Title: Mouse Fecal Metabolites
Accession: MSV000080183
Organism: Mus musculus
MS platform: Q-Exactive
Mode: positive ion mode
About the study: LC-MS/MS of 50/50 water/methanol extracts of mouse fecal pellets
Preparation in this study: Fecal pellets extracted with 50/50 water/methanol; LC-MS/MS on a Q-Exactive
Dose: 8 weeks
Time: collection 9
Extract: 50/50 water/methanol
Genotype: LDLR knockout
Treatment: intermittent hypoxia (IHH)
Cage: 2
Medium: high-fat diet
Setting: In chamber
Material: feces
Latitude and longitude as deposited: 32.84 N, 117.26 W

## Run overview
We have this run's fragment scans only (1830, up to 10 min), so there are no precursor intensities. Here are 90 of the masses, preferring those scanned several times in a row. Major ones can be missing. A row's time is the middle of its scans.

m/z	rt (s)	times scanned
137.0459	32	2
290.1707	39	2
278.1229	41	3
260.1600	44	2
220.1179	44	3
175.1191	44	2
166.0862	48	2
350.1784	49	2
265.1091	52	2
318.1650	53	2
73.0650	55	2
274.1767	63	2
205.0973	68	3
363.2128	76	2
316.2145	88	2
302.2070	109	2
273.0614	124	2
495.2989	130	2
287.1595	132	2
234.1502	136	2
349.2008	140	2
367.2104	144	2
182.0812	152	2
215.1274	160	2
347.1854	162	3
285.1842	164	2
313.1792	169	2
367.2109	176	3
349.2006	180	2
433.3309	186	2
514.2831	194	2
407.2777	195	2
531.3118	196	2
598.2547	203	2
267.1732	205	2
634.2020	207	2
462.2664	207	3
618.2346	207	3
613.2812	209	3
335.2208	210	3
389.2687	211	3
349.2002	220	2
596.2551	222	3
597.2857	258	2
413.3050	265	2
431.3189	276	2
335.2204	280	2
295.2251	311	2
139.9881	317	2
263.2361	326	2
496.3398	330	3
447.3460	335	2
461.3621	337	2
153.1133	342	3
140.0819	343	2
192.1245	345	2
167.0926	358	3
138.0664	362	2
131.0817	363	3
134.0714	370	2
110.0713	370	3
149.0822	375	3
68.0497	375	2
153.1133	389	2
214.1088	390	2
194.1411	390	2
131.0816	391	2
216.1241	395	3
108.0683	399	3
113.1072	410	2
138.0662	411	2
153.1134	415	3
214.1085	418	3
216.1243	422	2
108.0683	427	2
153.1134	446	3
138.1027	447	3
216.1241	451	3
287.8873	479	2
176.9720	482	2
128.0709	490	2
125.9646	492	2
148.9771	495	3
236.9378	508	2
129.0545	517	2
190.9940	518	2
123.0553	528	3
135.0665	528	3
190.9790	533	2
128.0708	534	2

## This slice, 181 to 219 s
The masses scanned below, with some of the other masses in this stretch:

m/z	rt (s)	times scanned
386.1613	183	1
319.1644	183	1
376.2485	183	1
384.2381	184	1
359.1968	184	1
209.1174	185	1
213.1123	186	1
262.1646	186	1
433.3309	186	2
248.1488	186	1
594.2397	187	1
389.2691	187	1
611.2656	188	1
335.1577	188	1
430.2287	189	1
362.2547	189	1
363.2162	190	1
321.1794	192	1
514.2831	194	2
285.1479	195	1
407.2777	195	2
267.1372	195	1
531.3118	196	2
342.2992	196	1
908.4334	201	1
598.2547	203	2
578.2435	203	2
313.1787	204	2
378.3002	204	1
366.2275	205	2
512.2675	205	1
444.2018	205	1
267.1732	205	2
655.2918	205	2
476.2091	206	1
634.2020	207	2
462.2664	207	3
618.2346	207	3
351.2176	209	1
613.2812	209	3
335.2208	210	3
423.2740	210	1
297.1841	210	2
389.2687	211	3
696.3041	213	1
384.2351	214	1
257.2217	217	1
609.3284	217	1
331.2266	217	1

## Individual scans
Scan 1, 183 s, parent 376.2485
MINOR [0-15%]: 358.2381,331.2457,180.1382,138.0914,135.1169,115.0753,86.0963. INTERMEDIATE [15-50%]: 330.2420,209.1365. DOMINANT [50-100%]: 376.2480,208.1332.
Ion C22H34NO4+, likely [M+H]+ of C22H33NO4; structure open.
Peak formulas, by exact mass: 376.2480 = C22H34NO4+ (precursor) | 358.2381 = C22H32NO3+ | 330.2420 = C21H32NO2+ | 208.1332 = C12H18NO2+ | 180.1382 = C11H18NO+ | 138.0914 = C8H12NO+ | 135.1169 = C10H15+ | 115.0753 = C6H11O2+
Chance of each structure for C22H33NO4 [M+H]+: 0.12 CC1(C(=O)O)CCCC2(C)C1CCC1(C)C3=C(CCC12)CN(CCO)C3=O (in silico) | 0.03 CC1(C(=O)O)CCCC2(C)C1CCC1(C)C3=C(CCC12)C(=O)N(CCO)C3 (in silico) | 0.85 something else

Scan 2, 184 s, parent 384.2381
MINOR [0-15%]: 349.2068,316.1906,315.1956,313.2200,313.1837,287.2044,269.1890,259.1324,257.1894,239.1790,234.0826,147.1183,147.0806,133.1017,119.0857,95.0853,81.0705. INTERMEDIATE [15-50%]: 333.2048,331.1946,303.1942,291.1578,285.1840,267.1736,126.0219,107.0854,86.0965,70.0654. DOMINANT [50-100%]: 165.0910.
The ion is C20H34NO6+.
Peak formulas, by exact mass: 316.1906 = C19H26NO3+ | 303.1942 = C19H27O3+ | 291.1578 = C17H23O4+ | 285.1840 = C19H25O2+ | 269.1890 = C19H25O+ | 267.1736 = C19H23O+ | 257.1894 = C18H25O+ | 239.1790 = C18H23+ | 165.0910 = C10H13O2+ | 147.0806 = C10H11O+ | 133.1017 = C10H13+ | 119.0857 = C9H11+ | 107.0854 = C8H11+ | 95.0853 = C7H11+ | 81.0705 = C6H9+

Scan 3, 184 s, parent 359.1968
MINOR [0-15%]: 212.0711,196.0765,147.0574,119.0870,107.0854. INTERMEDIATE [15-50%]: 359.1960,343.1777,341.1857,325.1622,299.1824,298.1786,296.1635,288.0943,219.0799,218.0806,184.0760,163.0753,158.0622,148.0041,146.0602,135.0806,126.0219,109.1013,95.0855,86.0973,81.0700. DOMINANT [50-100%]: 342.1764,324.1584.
Tentative composition C20H27N2O4+.
Peak formulas, by exact mass: 359.1960 = C20H27N2O4+ (precursor) | 341.1857 = C20H25N2O3+ | 324.1584 = C20H22NO3+ | 298.1786 = C19H24NO2+ | 296.1635 = C19H22NO2+ | 218.0806 = C12H12NO3+ | 212.0711 = C13H10NO2+ | 196.0765 = C13H10NO+ | 184.0760 = C12H10NO+ | 163.0753 = C10H11O2+ | 146.0602 = C9H8NO+ | 135.0806 = C9H11O+ | 109.1013 = C8H13+ | 107.0854 = C8H11+ | 95.0855 = C7H11+ | 86.0973 = C5H12N+ | 81.0700 = C6H9+

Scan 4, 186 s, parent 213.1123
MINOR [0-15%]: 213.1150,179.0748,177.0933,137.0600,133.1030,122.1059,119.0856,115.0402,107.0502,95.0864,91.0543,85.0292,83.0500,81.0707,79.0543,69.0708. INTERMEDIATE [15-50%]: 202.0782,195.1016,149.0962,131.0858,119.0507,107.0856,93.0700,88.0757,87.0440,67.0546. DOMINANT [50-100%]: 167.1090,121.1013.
The ion is C11H17O4+.
Peak formulas, by exact mass: 195.1016 = C11H15O3+ | 149.0962 = C10H13O+ | 137.0600 = C8H9O2+ | 131.0858 = C10H11+ | 121.1013 = C9H13+ | 119.0856 = C9H11+ | 107.0856 = C8H11+ | 107.0502 = C7H7O+ | 95.0864 = C7H11+ | 93.0700 = C7H9+ | 91.0543 = C7H7+ | 87.0440 = C4H7O2+ | 85.0292 = C4H5O2+ | 83.0500 = C5H7O+ | 81.0707 = C6H9+ | 79.0543 = C6H7+ | 69.0708 = C5H9+ | 67.0546 = C5H7+

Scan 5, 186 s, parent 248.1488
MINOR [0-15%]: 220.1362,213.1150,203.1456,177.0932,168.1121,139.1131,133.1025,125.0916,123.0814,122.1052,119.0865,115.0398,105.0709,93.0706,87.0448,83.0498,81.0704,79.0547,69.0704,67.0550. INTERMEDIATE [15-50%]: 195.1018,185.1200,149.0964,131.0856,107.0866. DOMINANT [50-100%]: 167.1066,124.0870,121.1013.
Ion C11H22NO5+, likely [M+NH4]+ of C11H18O5; structure open.
Peak formulas, by exact mass: 195.1018 = C11H15O3+ | 167.1066 = C10H15O2+ | 149.0964 = C10H13O+ | 131.0856 = C10H11+ | 123.0814 = C8H11O+ | 121.1013 = C9H13+ | 119.0865 = C9H11+ | 115.0398 = C5H7O3+ | 107.0866 = C8H11+ | 105.0709 = C8H9+ | 93.0706 = C7H9+ | 87.0448 = C4H7O2+ | 83.0498 = C5H7O+ | 81.0704 = C6H9+ | 79.0547 = C6H7+ | 69.0704 = C5H9+ | 67.0550 = C5H7+

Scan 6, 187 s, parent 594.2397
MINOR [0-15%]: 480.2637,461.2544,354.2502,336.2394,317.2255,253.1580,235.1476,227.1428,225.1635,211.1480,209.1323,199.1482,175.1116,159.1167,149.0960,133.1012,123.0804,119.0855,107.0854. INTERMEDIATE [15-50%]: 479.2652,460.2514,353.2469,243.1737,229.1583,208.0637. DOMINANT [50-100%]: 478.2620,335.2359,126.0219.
Ion C26H44NO10S2+, likely [M+H]+ of C26H43NO10S2; structure open.
Peak formulas, by exact mass: 478.2620 = C22H40NO10+ | 460.2514 = C22H38NO9+ | 353.2469 = C24H33O2+ | 335.2359 = C24H31O+ | 317.2255 = C24H29+ | 253.1580 = C18H21O+ | 243.1737 = C17H23O+ | 235.1476 = C18H19+ | 229.1583 = C16H21O+ | 227.1428 = C16H19O+ | 225.1635 = C17H21+ | 211.1480 = C16H19+ | 209.1323 = C16H17+ | 208.0637 = C7H14NO4S+ | 199.1482 = C15H19+ | 175.1116 = C12H15O+ | 159.1167 = C12H15+ | 149.0960 = C10H13O+ | 133.1012 = C10H13+ | 126.0219 = C2H8NO3S+ | 123.0804 = C8H11O+ | 119.0855 = C9H11+ | 107.0854 = C8H11+
Chance of each structure for C26H43NO10S2 [M+H]+: 0.08 CC(CCC(=O)NCCS(=O)(=O)O)C1CCC2C3C(OS(=O)(=O)O)CC4CC(=O)CCC4(C)C3CC(O)C12C (in silico) | 0.07 CC(CCC(=O)NCCS(=O)(=O)O)C1CCC2C3C(O)C=C4CC(OS(=O)(=O)O)CCC4(C)C3CC(O)C12C | 0.06 CC(CCC(=O)NCCS(=O)(=O)O)C1CCC2C3C(O)CC4CC(=O)CCC4(C)C3CC(OS(=O)(=O)O)C12C (in silico) | 0.79 something else

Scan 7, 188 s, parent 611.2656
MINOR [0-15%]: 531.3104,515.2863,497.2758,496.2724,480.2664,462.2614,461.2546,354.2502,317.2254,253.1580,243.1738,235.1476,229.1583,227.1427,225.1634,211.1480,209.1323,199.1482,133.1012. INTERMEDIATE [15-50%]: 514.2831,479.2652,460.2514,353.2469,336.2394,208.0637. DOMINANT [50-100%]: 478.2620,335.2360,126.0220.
Appears at about the same time as scan 6, and the two masses fit one molecule, C26H43NO10S2, as [M+H]+ there and [M+NH4]+ here. That would make the ion C26H47N2O10S2+.
Peak formulas, by exact mass: 531.3104 = C26H47N2O7S+ | 514.2831 = C26H44NO7S+ | 478.2620 = C22H40NO10+ | 460.2514 = C22H38NO9+ | 243.1738 = C17H23O+ | 229.1583 = C16H21O+ | 227.1427 = C16H19O+ | 225.1634 = C17H21+ | 211.1480 = C16H19+ | 208.0637 = C7H14NO4S+ | 199.1482 = C15H19+ | 126.0220 = C2H8NO3S+
Chance of each structure for C26H43NO10S2 [M+NH4]+: 0.10 Taurocholenate sulfate, CC(C=CC(=O)NCCS(=O)(=O)O)C1CCC2C3C(O)CC4CC(OS(=O)(=O)O)CCC4(C)C3CC(O)C12C | 0.07 CC(CCC(=O)NCCS(=O)(=O)O)C1CCC2C3C(OS(=O)(=O)O)CC4CC(=O)CCC4(C)C3CC(O)C12C (in silico) | 0.04 CC(CCC(=O)NCCS(=O)(=O)O)C1CCC2C3C(O)CC4CC(=O)CCC4(C)C3CC(OS(=O)(=O)O)C12C (in silico) | 0.79 something else

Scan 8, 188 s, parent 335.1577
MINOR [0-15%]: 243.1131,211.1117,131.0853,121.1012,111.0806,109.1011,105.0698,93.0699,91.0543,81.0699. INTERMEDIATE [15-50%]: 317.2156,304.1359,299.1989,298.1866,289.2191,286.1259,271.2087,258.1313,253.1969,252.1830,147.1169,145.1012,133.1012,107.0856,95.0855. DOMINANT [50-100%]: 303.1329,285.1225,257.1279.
Ion C17H23N2O5+, likely [M+H]+ of C17H22N2O5; structure open. This scan alone may not settle the call.
Peak formulas, by exact mass: 303.1329 = C16H19N2O4+ | 285.1225 = C16H17N2O3+ | 257.1279 = C15H17N2O2+ | 243.1131 = C14H15N2O2+ | 211.1117 = C15H15O+ | 147.1169 = C11H15+ | 145.1012 = C11H13+ | 133.1012 = C10H13+ | 131.0853 = C10H11+ | 121.1012 = C9H13+ | 111.0806 = C7H11O+ | 109.1011 = C8H13+ | 107.0856 = C8H11+ | 105.0698 = C8H9+ | 95.0855 = C7H11+ | 93.0699 = C7H9+ | 91.0543 = C7H7+ | 81.0699 = C6H9+

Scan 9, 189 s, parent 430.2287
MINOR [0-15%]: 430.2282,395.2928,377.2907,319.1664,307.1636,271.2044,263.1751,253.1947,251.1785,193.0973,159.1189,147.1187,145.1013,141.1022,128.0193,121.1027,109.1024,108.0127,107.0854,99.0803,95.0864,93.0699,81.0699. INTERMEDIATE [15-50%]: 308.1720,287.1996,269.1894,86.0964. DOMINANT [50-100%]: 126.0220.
Low-mass fragments fit 145.1013 C11H13+, 93.0699 C7H9+, 86.0964 C5H12N+, 81.0699 C6H9+. Possible markers: 86.0964 (leucine or isoleucine immonium).

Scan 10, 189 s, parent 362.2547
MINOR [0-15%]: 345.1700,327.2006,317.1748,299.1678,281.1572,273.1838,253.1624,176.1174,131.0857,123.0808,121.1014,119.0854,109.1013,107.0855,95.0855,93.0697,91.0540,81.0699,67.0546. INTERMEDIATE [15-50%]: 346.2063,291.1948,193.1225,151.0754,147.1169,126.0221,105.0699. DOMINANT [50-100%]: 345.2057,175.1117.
Ion C18H36NO6+, likely [M+NH4]+ of C18H32O6; structure open.
Peak formulas, by exact mass: 291.1948 = C18H27O3+ | 273.1838 = C18H25O2+ | 193.1225 = C12H17O2+ | 175.1117 = C12H15O+ | 151.0754 = C9H11O2+ | 147.1169 = C11H15+ | 131.0857 = C10H11+ | 123.0808 = C8H11O+ | 121.1014 = C9H13+ | 119.0854 = C9H11+ | 109.1013 = C8H13+ | 107.0855 = C8H11+ | 105.0699 = C8H9+ | 95.0855 = C7H11+ | 93.0697 = C7H9+ | 91.0540 = C7H7+ | 81.0699 = C6H9+ | 67.0546 = C5H7+

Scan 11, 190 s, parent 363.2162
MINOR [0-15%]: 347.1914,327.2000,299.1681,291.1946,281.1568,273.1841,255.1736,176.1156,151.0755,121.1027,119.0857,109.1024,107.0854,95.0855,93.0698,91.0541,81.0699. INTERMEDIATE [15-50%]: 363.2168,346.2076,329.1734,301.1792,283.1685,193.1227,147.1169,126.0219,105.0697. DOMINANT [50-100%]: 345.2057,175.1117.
The ion is C21H31O5+.
Peak formulas, by exact mass: 363.2168 = C21H31O5+ (precursor) | 345.2057 = C21H29O4+ | 329.1734 = C20H25O4+ | 301.1792 = C19H25O3+ | 291.1946 = C18H27O3+ | 283.1685 = C19H23O2+ | 273.1841 = C18H25O2+ | 255.1736 = C18H23O+ | 193.1227 = C12H17O2+ | 175.1117 = C12H15O+ | 151.0755 = C9H11O2+ | 147.1169 = C11H15+ | 119.0857 = C9H11+ | 107.0854 = C8H11+ | 105.0697 = C8H9+ | 95.0855 = C7H11+ | 93.0698 = C7H9+ | 91.0541 = C7H7+ | 81.0699 = C6H9+

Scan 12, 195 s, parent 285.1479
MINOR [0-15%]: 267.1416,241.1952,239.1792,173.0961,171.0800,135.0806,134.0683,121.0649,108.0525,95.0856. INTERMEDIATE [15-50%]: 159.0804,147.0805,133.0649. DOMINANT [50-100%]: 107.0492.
The ion is C18H21O3+.
Peak formulas, by exact mass: 173.0961 = C12H13O+ | 159.0804 = C11H11O+ | 147.0805 = C10H11O+ | 135.0806 = C9H11O+ | 133.0649 = C9H9O+ | 121.0649 = C8H9O+ | 107.0492 = C7H7O+

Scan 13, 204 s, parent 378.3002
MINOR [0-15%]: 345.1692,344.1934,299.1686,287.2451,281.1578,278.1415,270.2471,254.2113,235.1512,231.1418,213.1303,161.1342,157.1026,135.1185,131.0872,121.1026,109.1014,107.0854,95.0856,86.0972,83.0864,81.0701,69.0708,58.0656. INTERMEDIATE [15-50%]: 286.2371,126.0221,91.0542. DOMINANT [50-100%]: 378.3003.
The ion is C23H40NO3+.
Peak formulas, by exact mass: 378.3003 = C23H40NO3+ (precursor) | 286.2371 = C16H32NO3+ | 254.2113 = C15H28NO2+ | 109.1014 = C8H13+ | 107.0854 = C8H11+ | 95.0856 = C7H11+ | 91.0542 = C7H7+ | 86.0972 = C5H12N+ | 83.0864 = C6H11+ | 81.0701 = C6H9+ | 69.0708 = C5H9+ | 58.0656 = C3H8N+

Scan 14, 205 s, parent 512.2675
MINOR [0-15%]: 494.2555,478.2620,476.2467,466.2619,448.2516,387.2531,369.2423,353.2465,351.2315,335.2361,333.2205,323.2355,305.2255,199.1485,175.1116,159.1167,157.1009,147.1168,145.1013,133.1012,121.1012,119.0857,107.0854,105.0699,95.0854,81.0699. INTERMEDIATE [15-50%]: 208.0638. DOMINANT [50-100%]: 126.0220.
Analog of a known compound (CC(CCC(=O)NCCS(=O)(=O)O)C1CCC2C3C=CC4CC(=O)CCC4(C)C3CC(O)C12C); mass difference +15.9949, +O. Ion C26H42NO7S+, neutral C26H41NO7S. The link is tentative.
Peak formulas, by exact mass: 494.2555 = C26H40NO6S+ | 476.2467 = C26H38NO5S+ | 369.2423 = C24H33O3+ | 353.2465 = C24H33O2+ | 351.2315 = C24H31O2+ | 335.2361 = C24H31O+ | 333.2205 = C24H29O+ | 208.0638 = C7H14NO4S+ | 199.1485 = C15H19+ | 175.1116 = C12H15O+ | 159.1167 = C12H15+ | 157.1009 = C12H13+ | 147.1168 = C11H15+ | 145.1013 = C11H13+ | 133.1012 = C10H13+ | 126.0220 = C2H8NO3S+ | 121.1012 = C9H13+ | 119.0857 = C9H11+ | 107.0854 = C8H11+ | 105.0699 = C8H9+ | 95.0854 = C7H11+ | 81.0699 = C6H9+

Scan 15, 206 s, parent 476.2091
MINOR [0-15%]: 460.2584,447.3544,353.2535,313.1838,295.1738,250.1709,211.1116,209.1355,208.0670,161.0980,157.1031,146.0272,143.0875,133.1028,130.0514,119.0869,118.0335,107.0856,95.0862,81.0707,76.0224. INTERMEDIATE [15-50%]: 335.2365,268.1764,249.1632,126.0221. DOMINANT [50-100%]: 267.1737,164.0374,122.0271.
The ion is C25H34NO6S+.
Peak formulas, by exact mass: 335.2365 = C24H31O+ | 313.1838 = C17H29O3S+ | 295.1738 = C17H27O2S+ | 267.1737 = C19H23O+ | 249.1632 = C19H21+ | 211.1116 = C15H15O+ | 209.1355 = C13H21S+ | 164.0374 = C5H10NO3S+ | 146.0272 = C5H8NO2S+ | 126.0221 = C2H8NO3S+ | 122.0271 = C3H8NO2S+ | 107.0856 = C8H11+ | 95.0862 = C7H11+ | 81.0707 = C6H9+ | 76.0224 = C2H6NS+

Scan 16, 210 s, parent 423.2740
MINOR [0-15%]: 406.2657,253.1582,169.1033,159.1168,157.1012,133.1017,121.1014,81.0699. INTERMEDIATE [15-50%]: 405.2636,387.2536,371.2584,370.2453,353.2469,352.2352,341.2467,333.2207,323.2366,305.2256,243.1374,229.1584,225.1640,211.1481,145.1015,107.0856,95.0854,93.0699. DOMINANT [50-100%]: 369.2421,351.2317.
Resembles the [M+H]+ spectrum of 3-alpha-7-beta-12-keto (CC(CCC(=O)O)C1CCC2C3C(O)CC4CC(O)CCC4(C)C3CC(=O)C12C, m/z 407.2792); the precursor differs by +O. Ion C24H39O6+, neutral C24H38O6. Treat the relationship as a lead only.
Peak formulas, by exact mass: 405.2636 = C24H37O5+ | 387.2536 = C24H35O4+ | 369.2421 = C24H33O3+ | 351.2317 = C24H31O2+ | 341.2467 = C23H33O2+ | 333.2207 = C24H29O+ | 323.2366 = C23H31O+ | 229.1584 = C16H21O+ | 225.1640 = C17H21+ | 211.1481 = C16H19+ | 159.1168 = C12H15+ | 157.1012 = C12H13+ | 145.1015 = C11H13+ | 133.1017 = C10H13+ | 121.1014 = C9H13+ | 107.0856 = C8H11+ | 95.0854 = C7H11+ | 93.0699 = C7H9+ | 81.0699 = C6H9+

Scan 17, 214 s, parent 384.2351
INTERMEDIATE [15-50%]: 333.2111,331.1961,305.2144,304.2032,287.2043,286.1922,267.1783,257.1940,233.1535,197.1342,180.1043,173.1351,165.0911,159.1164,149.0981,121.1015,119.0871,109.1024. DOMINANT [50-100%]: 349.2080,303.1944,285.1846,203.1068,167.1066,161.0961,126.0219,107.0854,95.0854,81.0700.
The ion is C20H34NO6+.
Peak formulas, by exact mass: 304.2032 = C19H28O3+• | 303.1944 = C19H27O3+ | 286.1922 = C19H26O2+• | 285.1846 = C19H25O2+ | 233.1535 = C15H21O2+ | 203.1068 = C13H15O2+ | 167.1066 = C10H15O2+ | 165.0911 = C10H13O2+ | 161.0961 = C11H13O+ | 159.1164 = C12H15+ | 121.1015 = C9H13+ | 107.0854 = C8H11+ | 95.0854 = C7H11+ | 81.0700 = C6H9+

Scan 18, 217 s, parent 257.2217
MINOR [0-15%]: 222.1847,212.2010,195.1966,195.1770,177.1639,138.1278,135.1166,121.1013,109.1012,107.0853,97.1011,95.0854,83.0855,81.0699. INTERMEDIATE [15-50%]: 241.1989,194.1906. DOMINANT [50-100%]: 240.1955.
Ion C14H29N2O2+, likely [M+H]+ of C14H28N2O2; structure open.
Peak formulas, by exact mass: 240.1955 = C14H26NO2+ | 194.1906 = C13H24N+ | 177.1639 = C13H21+ | 121.1013 = C9H13+ | 109.1012 = C8H13+ | 97.1011 = C7H13+ | 95.0854 = C7H11+ | 81.0699 = C6H9+
Chance of each structure: 0.44 tetradecanediamide, NC(=O)CCCCCCCCCCCCC(N)=O as [M+H]+ | 0.07 13-cyanotridecanoic acid, N#CCCCCCCCCCCCCC(=O)O as [M+NH4]+ | 0.49 something else

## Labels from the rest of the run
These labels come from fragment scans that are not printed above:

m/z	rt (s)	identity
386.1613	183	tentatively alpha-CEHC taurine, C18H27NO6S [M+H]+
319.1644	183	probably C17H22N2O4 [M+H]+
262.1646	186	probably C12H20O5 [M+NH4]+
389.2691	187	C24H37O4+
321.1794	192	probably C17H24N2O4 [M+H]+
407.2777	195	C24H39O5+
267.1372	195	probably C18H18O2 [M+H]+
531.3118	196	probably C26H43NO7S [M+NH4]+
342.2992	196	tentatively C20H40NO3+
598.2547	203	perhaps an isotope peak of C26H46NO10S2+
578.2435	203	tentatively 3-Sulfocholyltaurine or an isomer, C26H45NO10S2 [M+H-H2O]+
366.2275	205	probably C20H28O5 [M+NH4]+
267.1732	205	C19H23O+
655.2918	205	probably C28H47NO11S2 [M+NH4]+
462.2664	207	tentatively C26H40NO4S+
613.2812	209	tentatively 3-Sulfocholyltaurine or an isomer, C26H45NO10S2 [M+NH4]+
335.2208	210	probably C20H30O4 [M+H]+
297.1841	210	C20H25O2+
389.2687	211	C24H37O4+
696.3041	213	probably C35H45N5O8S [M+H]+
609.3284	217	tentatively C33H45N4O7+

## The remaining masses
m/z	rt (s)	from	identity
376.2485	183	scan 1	probably C22H33NO4 [M+H]+
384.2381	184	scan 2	C20H34NO6+
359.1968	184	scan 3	tentatively C20H27N2O4+
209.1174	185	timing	probably [M+H-2H2O]+ of the molecule that gives 262.1646 (C12H20O5)
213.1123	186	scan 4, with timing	probably [M+H-H2O]+ of the molecule that gives 248.1488 (C11H18O5)
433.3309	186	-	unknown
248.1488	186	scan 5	probably C11H18O5 [M+NH4]+
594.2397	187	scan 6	probably C26H43NO10S2 [M+H]+
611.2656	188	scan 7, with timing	probably [M+NH4]+ of the molecule that gives 594.2397 (C26H43NO10S2)
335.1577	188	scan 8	probably C17H22N2O5 [M+H]+
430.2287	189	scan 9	unknown
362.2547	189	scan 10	probably C18H32O6 [M+NH4]+
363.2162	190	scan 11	C21H31O5+
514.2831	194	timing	probably [M+H]+ of the molecule that gives 531.3118 (C26H43NO7S)
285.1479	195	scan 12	C18H21O3+
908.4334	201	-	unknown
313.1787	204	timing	probably [M+H-2H2O]+ of the molecule that gives 366.2275 (C20H28O5)
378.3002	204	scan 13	C23H40NO3+
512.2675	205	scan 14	C26H42NO7S+
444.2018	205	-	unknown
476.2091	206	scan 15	C25H34NO6S+
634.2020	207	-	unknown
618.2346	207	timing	probably [M+Na]+ of the molecule that gives 613.2812 (tentatively 3-Sulfocholyltaurine or an isomer)
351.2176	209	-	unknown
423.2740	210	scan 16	probably C24H38O6 [M+H]+
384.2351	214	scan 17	C20H34NO6+
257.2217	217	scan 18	probably C14H28N2O2 [M+H]+
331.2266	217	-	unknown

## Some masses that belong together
- At 186 s, 2 masses probably come from one molecule, C12H20O5: 262.1646 [M+NH4]+ and 209.1174 [M+H-2H2O]+.
- At 186 s, 2 masses probably come from one molecule, C11H18O5: 248.1488 [M+NH4]+ and 213.1123 [M+H-H2O]+.
- At 187 s, 2 masses probably come from one molecule, C26H43NO10S2: 594.2397 [M+H]+ and 611.2656 [M+NH4]+.
- At 196 s, 2 masses probably come from one molecule, C26H43NO7S: 531.3118 [M+NH4]+ and 514.2831 [M+H]+.
- At 205 s, 2 masses probably come from one molecule, C20H28O5: 366.2275 [M+NH4]+ and 313.1787 [M+H-2H2O]+.
- At 209 s, 2 masses probably come from one molecule, tentatively 3-Sulfocholyltaurine or an isomer (C26H45NO10S2): 613.2812 [M+NH4]+ and 618.2346 [M+Na]+.